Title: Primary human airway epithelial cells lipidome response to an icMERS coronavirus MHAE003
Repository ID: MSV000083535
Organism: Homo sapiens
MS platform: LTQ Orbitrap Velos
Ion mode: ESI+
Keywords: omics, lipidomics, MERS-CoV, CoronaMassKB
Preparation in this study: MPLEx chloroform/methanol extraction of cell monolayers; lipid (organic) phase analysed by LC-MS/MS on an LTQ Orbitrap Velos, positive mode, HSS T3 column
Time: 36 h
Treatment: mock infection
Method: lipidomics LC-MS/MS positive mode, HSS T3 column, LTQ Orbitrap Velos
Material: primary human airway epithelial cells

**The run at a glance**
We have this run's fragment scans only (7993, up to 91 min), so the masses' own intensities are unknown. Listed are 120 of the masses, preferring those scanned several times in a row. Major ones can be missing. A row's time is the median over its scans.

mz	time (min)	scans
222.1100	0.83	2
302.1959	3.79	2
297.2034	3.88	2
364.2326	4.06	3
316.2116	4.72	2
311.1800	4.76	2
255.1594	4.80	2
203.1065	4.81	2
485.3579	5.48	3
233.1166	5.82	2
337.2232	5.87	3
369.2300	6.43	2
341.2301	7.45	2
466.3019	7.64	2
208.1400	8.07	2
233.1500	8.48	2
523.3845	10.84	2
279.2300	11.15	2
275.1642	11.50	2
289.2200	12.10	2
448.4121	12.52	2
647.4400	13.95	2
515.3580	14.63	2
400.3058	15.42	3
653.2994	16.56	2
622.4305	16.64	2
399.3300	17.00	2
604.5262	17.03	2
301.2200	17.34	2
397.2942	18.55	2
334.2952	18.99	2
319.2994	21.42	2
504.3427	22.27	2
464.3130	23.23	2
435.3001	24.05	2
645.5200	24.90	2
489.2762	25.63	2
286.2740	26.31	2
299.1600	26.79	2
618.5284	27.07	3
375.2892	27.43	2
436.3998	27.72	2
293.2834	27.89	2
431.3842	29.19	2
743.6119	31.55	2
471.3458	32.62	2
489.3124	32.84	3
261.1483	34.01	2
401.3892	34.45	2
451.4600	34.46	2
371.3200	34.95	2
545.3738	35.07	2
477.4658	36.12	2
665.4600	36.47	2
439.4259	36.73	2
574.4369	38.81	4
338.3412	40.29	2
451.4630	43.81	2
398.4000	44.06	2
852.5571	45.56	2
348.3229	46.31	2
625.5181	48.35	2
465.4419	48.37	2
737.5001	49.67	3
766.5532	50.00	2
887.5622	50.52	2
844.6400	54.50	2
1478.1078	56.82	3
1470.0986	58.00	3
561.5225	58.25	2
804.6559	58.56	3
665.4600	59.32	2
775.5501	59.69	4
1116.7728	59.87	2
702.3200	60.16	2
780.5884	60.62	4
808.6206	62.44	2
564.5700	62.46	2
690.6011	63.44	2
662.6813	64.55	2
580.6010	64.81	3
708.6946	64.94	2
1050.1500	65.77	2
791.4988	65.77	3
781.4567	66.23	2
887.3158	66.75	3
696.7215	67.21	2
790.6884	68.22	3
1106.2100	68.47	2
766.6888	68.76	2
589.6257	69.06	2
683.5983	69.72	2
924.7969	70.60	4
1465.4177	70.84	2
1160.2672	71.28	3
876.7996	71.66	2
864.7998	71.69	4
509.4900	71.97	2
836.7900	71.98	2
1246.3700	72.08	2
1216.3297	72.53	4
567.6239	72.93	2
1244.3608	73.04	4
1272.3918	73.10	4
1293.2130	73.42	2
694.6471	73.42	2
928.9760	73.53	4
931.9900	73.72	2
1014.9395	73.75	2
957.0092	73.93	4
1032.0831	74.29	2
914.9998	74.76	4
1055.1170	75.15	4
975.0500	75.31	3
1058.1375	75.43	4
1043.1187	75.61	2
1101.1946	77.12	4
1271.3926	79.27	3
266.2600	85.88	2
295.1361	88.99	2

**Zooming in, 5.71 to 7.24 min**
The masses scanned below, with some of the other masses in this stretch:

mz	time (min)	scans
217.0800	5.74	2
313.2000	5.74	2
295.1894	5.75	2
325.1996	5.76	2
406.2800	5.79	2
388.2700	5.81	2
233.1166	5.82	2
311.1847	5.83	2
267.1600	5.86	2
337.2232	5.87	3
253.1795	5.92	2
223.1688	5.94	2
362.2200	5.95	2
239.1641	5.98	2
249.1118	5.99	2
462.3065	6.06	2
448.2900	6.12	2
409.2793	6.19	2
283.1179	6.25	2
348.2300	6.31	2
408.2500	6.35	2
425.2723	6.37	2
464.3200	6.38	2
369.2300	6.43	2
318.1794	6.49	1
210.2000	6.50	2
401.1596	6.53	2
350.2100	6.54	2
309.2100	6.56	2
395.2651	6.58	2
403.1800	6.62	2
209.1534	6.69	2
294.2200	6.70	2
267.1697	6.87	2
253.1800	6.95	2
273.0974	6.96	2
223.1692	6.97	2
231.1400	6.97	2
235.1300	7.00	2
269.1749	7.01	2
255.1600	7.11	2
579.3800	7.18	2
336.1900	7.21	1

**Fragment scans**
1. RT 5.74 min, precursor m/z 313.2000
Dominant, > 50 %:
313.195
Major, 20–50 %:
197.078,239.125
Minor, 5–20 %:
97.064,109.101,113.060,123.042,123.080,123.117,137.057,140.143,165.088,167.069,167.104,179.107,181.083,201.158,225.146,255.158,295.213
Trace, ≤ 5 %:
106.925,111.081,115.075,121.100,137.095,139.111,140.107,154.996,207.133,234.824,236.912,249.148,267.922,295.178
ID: Low-mass fragments fit 140.143 C9H18N+, 123.117 C9H15+, 111.081 C7H11O+, 109.101 C8H13+. No confident formula. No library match.

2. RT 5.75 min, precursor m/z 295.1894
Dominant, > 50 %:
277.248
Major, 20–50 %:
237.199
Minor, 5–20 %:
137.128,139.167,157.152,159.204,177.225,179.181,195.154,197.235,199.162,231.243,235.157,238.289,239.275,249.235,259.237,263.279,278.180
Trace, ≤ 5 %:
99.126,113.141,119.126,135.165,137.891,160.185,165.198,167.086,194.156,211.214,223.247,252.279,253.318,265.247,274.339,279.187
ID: Ion formula C17H27O4+; adduct and structure open. A better scan would help confirm this. Much of the strong signal is not assigned to this ion.

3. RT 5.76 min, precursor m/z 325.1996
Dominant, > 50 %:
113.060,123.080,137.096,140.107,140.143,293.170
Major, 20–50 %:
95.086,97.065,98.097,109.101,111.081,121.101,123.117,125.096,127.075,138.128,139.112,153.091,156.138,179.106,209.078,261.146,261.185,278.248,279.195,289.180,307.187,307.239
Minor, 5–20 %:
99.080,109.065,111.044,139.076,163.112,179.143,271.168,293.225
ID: Precursor loses 2 H2O to 289.180, CH2O2 to 279.195, 3 H2O to 271.168, CH2O2 + H2O to 261.185. Low-mass fragments fit 140.143 C9H18N+, 138.128 C9H16N+, 123.117 C9H15+, 121.101 C9H13+, 109.101 C8H13+, 98.097 C6H12N+, 95.086 C7H11+. No confident formula. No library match.

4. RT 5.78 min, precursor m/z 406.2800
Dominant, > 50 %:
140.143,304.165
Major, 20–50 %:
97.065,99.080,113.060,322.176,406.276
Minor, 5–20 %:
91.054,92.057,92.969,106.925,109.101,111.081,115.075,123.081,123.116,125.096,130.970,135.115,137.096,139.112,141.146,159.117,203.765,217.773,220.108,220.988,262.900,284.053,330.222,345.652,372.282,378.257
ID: Low-mass fragments fit 159.117 C12H15+, 140.143 C9H18N+, 123.116 C9H15+, 109.101 C8H13+, 91.054 C7H7+. No confident formula. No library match.

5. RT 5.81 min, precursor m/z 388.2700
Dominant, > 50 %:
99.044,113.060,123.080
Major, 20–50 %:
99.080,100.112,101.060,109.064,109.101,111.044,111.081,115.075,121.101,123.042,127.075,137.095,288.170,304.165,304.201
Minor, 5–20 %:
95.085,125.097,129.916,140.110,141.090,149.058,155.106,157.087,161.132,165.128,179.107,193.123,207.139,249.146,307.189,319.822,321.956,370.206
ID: Low-mass fragments fit 165.128 C11H17O+, 161.132 C12H17+, 121.101 C9H13+, 109.101 C8H13+, 100.112 C6H14N+, 95.085 C7H11+. Tentative formulas, best first: C20H38NO6+ 0.23. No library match.

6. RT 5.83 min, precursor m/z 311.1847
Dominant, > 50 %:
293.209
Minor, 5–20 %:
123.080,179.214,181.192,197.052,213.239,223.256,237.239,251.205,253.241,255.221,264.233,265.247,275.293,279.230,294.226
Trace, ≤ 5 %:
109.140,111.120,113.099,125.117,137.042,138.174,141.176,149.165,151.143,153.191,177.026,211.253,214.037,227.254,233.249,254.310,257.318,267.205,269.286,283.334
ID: Ion formula probably C17H27O5+. A better scan would help confirm this. Much of the strong signal is not assigned to this ion.

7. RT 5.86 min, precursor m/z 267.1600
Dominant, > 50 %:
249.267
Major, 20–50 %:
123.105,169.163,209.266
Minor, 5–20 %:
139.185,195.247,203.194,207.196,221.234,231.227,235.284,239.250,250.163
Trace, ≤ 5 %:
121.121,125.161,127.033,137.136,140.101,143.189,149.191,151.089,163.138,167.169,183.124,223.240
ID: Ion formula C15H23O4+; adduct and structure open. A better scan would help confirm this. Much of the strong signal is not assigned to this ion.

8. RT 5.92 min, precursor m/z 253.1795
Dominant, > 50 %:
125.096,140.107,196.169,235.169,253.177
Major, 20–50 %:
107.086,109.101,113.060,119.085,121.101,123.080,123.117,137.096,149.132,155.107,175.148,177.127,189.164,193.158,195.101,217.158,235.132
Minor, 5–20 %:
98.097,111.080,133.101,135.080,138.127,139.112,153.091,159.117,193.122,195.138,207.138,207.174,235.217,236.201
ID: Precursor loses H2O to 235.169, 2 H2O to 217.158, C2H4O2 to 193.158, CH2O2 + H2O to 189.164. Low-mass fragments fit 149.132 C11H17+, 133.101 C10H13+, 123.117 C9H15+, 121.101 C9H13+, 119.085 C9H11+, 109.101 C8H13+, 107.086 C8H11+. No confident formula. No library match.

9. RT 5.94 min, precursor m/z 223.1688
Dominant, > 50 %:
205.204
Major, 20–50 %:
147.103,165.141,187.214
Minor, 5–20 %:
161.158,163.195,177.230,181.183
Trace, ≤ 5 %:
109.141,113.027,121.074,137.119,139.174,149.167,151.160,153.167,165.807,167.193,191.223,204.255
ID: Ion formula probably C14H23O2+. A better scan would help confirm this. Much of the strong signal is not assigned to this ion.

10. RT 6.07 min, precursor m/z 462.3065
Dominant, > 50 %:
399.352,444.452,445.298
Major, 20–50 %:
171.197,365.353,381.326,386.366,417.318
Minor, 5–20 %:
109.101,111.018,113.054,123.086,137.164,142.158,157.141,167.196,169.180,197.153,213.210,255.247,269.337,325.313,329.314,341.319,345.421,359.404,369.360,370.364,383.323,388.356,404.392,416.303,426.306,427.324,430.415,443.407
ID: Low-mass fragments fit 142.158 C9H20N+, 111.018 C4H3N2O2+, 109.101 C8H13+. No confident formula. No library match.

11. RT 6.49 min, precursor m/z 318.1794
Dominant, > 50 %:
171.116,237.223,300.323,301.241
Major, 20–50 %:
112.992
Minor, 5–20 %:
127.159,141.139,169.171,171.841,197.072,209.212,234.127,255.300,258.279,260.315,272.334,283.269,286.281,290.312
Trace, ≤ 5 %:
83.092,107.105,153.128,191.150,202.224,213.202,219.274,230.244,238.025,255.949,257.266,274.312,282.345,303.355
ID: Low-mass fragments fit 169.171 C10H21N2+, 141.139 C8H17N2+. No confident formula. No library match.

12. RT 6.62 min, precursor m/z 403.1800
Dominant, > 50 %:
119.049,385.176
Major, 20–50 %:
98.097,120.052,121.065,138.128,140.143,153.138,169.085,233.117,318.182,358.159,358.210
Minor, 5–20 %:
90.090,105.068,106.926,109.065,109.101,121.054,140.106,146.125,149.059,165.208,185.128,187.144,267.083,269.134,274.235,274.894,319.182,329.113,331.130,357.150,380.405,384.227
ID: Precursor loses CH3NO to 358.159. Low-mass fragments fit 153.138 C9H17N2+, 140.143 C9H18N+, 138.128 C9H16N+, 109.101 C8H13+, 98.097 C6H12N+, 90.090 C4H12NO+. No confident formula. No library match.

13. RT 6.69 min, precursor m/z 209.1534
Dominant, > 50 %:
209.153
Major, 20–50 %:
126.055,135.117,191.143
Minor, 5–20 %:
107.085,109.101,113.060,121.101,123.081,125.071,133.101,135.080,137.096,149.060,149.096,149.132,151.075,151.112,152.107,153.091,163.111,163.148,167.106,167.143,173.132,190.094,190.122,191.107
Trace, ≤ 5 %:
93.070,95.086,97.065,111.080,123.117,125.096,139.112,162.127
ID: C13H21O2+; most likely C13H20O2 as [M+H]+. No structure assigned. (p = 0.89).
Peak assignments:
- 93.070 C7H9+
- 95.086 C7H11+
- 97.065 C6H9O+
- 107.085 C8H11+
- 109.101 C8H13+
- 111.080 C7H11O+ (C6H10O lost)
- 113.060 C6H9O2+ (C7H12 lost)
- 121.101 C9H13+ (C4H8O2 lost)
- 123.081 C8H11O+ (C5H10O lost)
- 123.117 C9H15+ (C4H6O2 lost)
- 125.096 C8H13O+ (C5H8O lost)
- 133.101 C10H13+ (C3H8O2 lost)
- 135.080 C9H11O+ (C4H10O lost)
- 135.117 C10H15+ (C3H6O2 lost)
- 137.096 C9H13O+ (C4H8O lost)
- 139.112 C9H15O+ (C4H6O lost)
- 149.096 C10H13O+ (C3H8O lost)
- 149.132 C11H17+ (C2H4O2 lost)
- 151.075 C9H11O2+ (C4H10 lost)
- 151.112 C10H15O+ (C3H6O lost)
- 153.091 C9H13O2+ (C4H8 lost)
- 163.111 C11H15O+ (C2H6O lost)
- 163.148 C12H19+ (CH2O2 lost)
- 167.106 C10H15O2+ (C3H6 lost)
- 167.143 C11H19O+ (C2H2O lost)
- 173.132 C13H17+ (2 H2O lost)
- 191.143 C13H19O+ (H2O lost)
- 209.153 precursor

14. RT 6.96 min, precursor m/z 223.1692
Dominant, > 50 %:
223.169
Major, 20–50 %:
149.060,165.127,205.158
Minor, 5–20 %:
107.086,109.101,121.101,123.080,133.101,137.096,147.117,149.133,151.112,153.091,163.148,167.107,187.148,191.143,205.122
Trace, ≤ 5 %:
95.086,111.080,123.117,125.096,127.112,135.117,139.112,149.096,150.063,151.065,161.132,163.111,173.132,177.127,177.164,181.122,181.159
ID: C14H23O2+; most likely C14H22O2 as [M+H]+. No structure assigned. (p = 0.96).
Peak assignments:
- 95.086 C7H11+
- 107.086 C8H11+
- 109.101 C8H13+
- 111.080 C7H11O+
- 121.101 C9H13+
- 123.080 C8H11O+
- 123.117 C9H15+
- 125.096 C8H13O+ (C6H10O lost)
- 127.112 C8H15O+ (C6H8O lost)
- 133.101 C10H13+ (C4H10O2 lost)
- 135.117 C10H15+ (C4H8O2 lost)
- 137.096 C9H13O+ (C5H10O lost)
- 139.112 C9H15O+ (C5H8O lost)
- 147.117 C11H15+ (C3H8O2 lost)
- 149.096 C10H13O+ (C4H10O lost)
- 149.133 C11H17+ (C3H6O2 lost)
- 151.112 C10H15O+ (C4H8O lost)
- 153.091 C9H13O2+ (C5H10 lost)
- 161.132 C12H17+ (C2H6O2 lost)
- 163.111 C11H15O+ (C3H8O lost)
- 163.148 C12H19+ (C2H4O2 lost)
- 165.127 C11H17O+ (C3H6O lost)
- 167.107 C10H15O2+ (C4H8 lost)
- 173.132 C13H17+
- 177.127 C12H17O+ (C2H6O lost)
- 177.164 C13H21+ (CH2O2 lost)
- 181.122 C11H17O2+ (C3H6 lost)
- 181.159 C12H21O+ (C2H2O lost)
- 187.148 C14H19+ (2 H2O lost)
- 191.143 C13H19O+ (CH4O lost)
- 205.158 C14H21O+ (H2O lost)
- 223.169 precursor

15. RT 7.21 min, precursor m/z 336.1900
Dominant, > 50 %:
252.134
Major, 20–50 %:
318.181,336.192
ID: Formula only (level 4): C17H25N3O4, [M+H]+.
Peak assignments:
- 252.134 C12H18N3O3+ (C5H8O lost)
- 318.181 C17H24N3O3+ (H2O lost)
- 336.192 precursor

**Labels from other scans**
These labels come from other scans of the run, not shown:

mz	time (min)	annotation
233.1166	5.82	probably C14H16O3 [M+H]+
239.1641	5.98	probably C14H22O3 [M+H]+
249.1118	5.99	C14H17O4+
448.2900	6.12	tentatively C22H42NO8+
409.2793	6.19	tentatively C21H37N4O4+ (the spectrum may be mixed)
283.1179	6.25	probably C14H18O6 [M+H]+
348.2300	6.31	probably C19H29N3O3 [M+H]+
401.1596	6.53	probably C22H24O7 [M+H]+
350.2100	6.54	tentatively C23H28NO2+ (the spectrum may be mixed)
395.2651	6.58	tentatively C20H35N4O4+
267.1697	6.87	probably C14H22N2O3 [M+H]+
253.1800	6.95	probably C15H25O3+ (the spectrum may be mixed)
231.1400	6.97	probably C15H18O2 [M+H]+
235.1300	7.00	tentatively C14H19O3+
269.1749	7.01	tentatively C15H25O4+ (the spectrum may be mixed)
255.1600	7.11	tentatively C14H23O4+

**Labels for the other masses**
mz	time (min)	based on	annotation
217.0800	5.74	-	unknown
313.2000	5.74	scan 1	unknown
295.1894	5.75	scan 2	probably C17H27O4+ (the spectrum may be mixed)
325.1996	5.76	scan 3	unknown
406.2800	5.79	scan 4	unknown
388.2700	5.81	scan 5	unknown
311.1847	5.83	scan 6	tentatively C17H27O5+ (the spectrum may be mixed)
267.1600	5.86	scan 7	probably C15H23O4+ (the spectrum may be mixed)
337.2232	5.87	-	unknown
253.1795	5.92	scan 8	unknown
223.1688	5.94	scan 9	tentatively C14H23O2+ (the spectrum may be mixed)
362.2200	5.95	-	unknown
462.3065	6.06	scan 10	unknown
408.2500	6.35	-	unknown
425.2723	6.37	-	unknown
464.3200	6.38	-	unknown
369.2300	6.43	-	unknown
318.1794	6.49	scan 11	unknown
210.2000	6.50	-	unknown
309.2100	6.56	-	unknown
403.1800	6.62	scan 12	unknown
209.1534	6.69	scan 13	probably C13H20O2 [M+H]+
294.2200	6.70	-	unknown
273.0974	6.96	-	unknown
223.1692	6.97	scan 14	probably C14H22O2 [M+H]+
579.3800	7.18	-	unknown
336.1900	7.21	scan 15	probably C17H25N3O4 [M+H]+